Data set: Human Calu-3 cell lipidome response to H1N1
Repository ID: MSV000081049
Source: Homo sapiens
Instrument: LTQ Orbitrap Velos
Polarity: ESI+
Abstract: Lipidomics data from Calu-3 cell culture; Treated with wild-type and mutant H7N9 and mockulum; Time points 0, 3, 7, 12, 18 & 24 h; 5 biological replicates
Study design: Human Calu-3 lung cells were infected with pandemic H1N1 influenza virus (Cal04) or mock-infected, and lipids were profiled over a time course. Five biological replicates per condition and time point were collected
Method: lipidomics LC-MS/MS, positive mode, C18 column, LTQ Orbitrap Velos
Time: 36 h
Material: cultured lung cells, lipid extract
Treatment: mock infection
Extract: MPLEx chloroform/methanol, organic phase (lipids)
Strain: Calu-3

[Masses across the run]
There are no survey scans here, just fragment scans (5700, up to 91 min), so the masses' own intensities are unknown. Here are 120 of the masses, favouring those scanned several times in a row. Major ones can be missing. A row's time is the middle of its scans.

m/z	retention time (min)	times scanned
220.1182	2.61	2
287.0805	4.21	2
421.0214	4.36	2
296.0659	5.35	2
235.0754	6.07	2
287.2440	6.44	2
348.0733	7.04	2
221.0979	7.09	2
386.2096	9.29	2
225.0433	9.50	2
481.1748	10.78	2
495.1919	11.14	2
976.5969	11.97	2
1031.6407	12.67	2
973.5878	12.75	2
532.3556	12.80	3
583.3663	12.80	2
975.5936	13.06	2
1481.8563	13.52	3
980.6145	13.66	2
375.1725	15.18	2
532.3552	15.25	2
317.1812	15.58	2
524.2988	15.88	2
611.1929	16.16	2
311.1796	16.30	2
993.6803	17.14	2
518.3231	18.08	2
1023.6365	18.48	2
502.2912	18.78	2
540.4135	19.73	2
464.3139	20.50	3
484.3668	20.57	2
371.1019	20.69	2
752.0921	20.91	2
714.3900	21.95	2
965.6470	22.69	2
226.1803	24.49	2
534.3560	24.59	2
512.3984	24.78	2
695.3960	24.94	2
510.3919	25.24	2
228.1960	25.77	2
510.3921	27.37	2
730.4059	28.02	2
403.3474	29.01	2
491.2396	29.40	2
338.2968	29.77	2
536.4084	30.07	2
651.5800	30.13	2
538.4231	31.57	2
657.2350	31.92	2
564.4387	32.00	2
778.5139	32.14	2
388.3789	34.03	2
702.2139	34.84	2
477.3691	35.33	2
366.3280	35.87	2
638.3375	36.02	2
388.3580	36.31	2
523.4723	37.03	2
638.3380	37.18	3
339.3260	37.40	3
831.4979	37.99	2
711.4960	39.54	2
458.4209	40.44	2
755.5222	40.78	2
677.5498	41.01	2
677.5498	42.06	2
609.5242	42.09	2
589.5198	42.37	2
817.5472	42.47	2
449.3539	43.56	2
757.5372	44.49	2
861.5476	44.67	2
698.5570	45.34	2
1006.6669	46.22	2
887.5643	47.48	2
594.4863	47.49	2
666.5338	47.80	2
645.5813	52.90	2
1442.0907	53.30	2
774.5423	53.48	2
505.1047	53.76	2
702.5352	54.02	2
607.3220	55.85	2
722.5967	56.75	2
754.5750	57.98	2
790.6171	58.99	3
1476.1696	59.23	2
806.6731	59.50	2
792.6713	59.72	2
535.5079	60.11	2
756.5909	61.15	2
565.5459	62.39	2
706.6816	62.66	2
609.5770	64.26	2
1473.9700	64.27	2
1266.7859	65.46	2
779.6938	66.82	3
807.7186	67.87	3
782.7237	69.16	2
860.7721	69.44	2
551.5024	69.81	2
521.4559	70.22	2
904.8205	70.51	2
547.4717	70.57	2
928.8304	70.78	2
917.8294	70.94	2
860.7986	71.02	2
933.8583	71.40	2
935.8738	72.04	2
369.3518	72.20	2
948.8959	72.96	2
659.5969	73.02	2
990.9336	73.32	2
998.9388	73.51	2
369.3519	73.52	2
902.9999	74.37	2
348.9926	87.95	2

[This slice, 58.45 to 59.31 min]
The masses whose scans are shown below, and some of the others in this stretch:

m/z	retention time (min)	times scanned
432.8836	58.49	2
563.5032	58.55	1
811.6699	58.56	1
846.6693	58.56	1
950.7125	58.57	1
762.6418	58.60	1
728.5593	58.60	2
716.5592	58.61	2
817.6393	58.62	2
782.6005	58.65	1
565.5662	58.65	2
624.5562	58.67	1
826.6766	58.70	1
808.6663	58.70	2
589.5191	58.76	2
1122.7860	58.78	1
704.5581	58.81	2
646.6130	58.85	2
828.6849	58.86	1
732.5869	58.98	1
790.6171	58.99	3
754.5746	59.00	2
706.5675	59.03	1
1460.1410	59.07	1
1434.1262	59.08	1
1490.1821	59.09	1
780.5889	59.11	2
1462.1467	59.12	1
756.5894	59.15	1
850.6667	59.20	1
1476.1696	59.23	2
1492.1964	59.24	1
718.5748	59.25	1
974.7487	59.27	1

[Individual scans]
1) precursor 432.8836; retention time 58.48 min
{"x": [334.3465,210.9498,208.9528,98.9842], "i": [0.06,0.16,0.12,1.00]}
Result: Likely inorganic or metal-containing ion.

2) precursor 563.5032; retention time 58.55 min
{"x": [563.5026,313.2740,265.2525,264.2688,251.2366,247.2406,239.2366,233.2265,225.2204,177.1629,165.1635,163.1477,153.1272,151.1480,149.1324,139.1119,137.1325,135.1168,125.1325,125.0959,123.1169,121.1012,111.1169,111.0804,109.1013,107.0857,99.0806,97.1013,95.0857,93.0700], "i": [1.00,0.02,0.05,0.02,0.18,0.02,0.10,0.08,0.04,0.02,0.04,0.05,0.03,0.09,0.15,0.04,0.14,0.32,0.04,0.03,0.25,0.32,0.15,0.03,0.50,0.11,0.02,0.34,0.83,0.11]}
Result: Ion formula C36H67O4+; adduct and structure open. Class: Glycerolipids.
Assigned peaks: 563.5026 = C36H67O4+ (precursor); 265.2525 = C18H33O+; 251.2366 = C17H31O+; 239.2366 = C16H31O+; 233.2265 = C17H29+; 225.2204 = C15H29O+; 165.1635 = C12H21+; 163.1477 = C12H19+; 151.1480 = C11H19+; 149.1324 = C11H17+; 139.1119 = C9H15O+; 137.1325 = C10H17+; 135.1168 = C10H15+; 125.1325 = C9H17+; 123.1169 = C9H15+; 121.1012 = C9H13+; 111.1169 = C8H15+; 109.1013 = C8H13+; 107.0857 = C8H11+; 97.1013 = C7H13+; 95.0857 = C7H11+; 93.0700 = C7H9+

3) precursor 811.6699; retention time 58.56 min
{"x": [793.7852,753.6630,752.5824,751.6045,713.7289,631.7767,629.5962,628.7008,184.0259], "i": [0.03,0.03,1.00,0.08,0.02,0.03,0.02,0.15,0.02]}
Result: Ion formula C47H92N2O6P+; adduct and structure open. This scan alone may not settle the call.

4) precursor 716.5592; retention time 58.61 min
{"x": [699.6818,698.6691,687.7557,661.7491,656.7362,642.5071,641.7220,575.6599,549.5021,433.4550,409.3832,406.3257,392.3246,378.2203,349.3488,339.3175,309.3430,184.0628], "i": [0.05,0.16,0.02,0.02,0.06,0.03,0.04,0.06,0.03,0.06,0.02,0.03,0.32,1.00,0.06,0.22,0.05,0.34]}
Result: C40H79NO7P+; most likely C40H78NO7P as [M+H]+. No structure assigned. This scan alone may not settle the call.

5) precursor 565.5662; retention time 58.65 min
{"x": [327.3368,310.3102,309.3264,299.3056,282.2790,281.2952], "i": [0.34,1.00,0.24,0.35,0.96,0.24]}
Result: [M+H]+ of C36H72N2O2; a weak lead is N-[2-(hexadecanoylamino)ethyl]octadecanamide, CCCCCCCCCCCCCCCCCC(=O)NCCNC(=O)CCCCCCCCCCCCCCC or something close to it. Class: Fatty Acyls.
Assigned peaks: 327.3368 = C20H43N2O+; 310.3102 = C20H40NO+; 309.3264 = C20H41N2+; 299.3056 = C18H39N2O+; 282.2790 = C18H36NO+; 281.2952 = C18H37N2+
Ranked candidates for C36H72N2O2 [M+H]+: N-[2-(hexadecanoylamino)ethyl]octadecanamide, CCCCCCCCCCCCCCCCCC(=O)NCCNC(=O)CCCCCCCCCCCCCCC: 0.44; other: 0.56

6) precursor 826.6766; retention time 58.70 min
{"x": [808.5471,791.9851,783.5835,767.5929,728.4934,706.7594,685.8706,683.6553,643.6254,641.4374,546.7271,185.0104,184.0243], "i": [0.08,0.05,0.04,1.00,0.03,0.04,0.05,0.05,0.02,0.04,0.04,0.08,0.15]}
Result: Best ion formula, uncertain: C48H92NO9+. This ion alone may not settle the call.

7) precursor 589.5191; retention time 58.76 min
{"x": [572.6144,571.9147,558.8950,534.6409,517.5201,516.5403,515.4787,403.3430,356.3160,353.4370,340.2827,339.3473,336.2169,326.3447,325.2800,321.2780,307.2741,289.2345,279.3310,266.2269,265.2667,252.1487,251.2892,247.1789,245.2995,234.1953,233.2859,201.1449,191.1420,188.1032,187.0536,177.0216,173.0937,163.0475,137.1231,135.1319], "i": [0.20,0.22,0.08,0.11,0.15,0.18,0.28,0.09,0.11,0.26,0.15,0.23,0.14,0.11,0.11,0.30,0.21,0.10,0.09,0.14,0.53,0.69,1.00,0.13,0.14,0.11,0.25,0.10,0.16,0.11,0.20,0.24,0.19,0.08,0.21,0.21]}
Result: Ion formula C38H69O4+; adduct and structure open. This scan alone may not settle the call.

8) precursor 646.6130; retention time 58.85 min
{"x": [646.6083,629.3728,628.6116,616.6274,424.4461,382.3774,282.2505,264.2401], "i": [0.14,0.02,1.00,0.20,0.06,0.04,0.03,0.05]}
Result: Ion formula C42H80NO3+; adduct and structure open. This scan alone may not settle the call.

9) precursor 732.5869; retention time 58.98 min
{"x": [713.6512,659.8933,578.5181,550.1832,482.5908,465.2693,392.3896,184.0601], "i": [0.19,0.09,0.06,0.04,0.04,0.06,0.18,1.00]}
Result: Tentatively the lipid PC O-33:1 (C41H82NO7P, [M+H]+). This scan alone may not settle the call.
Assigned peaks: 392.3896 = C26H50NO+; 184.0601 = C8H10NO4+

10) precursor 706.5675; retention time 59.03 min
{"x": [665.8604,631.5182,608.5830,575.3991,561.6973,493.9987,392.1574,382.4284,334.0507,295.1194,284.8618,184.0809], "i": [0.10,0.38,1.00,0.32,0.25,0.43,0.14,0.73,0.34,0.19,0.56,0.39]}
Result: Best ion formula, uncertain: C39H79NO7P+. What was isolated is the M+2 isotope of that ion.

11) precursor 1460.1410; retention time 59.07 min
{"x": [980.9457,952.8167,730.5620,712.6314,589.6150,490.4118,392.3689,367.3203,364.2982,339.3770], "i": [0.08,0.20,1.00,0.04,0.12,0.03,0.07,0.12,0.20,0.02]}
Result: Best ion formula, uncertain: C82H161N2O14P2+. This ion alone may not settle the call. Much of the strong signal is not assigned to this ion.

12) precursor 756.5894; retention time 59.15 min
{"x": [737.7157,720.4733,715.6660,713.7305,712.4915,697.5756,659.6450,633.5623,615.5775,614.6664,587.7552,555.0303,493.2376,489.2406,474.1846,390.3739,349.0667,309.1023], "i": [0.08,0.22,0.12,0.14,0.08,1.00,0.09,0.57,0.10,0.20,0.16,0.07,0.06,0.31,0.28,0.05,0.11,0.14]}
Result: Probably PE O-38:3, C43H82NO7P, as [M+H]+.

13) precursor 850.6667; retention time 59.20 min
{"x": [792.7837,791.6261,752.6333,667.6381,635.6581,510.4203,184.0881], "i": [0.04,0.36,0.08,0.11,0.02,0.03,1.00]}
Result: Tentatively the lipid PC O-42:5 (C50H92NO7P, [M+H]+). This scan alone may not settle the call.
Assigned peaks: 752.6333 = C45H87NO5P+; 667.6381 = C46H83O2+

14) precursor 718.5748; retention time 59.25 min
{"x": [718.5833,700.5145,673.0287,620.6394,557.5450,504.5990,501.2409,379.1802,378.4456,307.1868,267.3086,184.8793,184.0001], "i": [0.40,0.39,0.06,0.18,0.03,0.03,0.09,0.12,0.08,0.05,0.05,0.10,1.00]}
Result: Best ion formula, uncertain: C40H81NO7P+.
Assigned peaks: 184.0001 = C3H7NO6P+

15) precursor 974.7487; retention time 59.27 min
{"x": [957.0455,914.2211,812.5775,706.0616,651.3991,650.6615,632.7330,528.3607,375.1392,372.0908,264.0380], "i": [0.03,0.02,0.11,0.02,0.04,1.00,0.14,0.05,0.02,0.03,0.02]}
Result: Ion formula C54H104NO13+; adduct and structure open. This scan alone may not settle the call.

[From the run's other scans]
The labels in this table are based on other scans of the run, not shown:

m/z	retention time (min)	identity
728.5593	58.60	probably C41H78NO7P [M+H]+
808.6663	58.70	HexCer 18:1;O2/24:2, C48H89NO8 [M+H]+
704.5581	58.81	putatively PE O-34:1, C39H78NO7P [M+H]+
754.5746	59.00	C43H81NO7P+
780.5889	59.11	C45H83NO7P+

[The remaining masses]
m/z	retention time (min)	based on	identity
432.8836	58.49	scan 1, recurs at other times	probably an inorganic or metal-containing ion (perhaps background, or a peak's tail)
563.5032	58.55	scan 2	C36H67O4+
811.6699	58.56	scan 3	probably C47H92N2O6P+
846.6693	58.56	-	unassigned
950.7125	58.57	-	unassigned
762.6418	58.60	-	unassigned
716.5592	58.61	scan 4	probably C40H78NO7P [M+H]+
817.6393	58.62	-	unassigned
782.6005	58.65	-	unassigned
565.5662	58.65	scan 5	tentatively N-[2-(hexadecanoylamino)ethyl]octadecanamide or an isomer, C36H72N2O2 [M+H]+, usually a lab contaminant
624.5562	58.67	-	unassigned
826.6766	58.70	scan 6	tentatively C48H92NO9+
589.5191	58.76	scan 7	probably C38H69O4+
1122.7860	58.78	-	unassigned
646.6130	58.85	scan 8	probably C42H80NO3+
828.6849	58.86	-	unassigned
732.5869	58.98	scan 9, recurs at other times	tentatively PC O-33:1, C41H82NO7P [M+H]+ (perhaps background, or a peak's tail)
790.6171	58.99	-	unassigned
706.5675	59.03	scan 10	perhaps an isotope peak of C39H79NO7P+
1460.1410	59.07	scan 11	tentatively C82H161N2O14P2+ (the spectrum may be mixed)
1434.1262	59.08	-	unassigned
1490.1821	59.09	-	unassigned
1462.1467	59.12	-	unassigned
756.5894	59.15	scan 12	likely PE O-38:3, C43H82NO7P [M+H]+
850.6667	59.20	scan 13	tentatively PC O-42:5, C50H92NO7P [M+H]+
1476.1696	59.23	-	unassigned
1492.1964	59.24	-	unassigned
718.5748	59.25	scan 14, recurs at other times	tentatively C40H81NO7P+ (perhaps background, or a peak's tail)
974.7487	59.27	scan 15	probably C54H104NO13+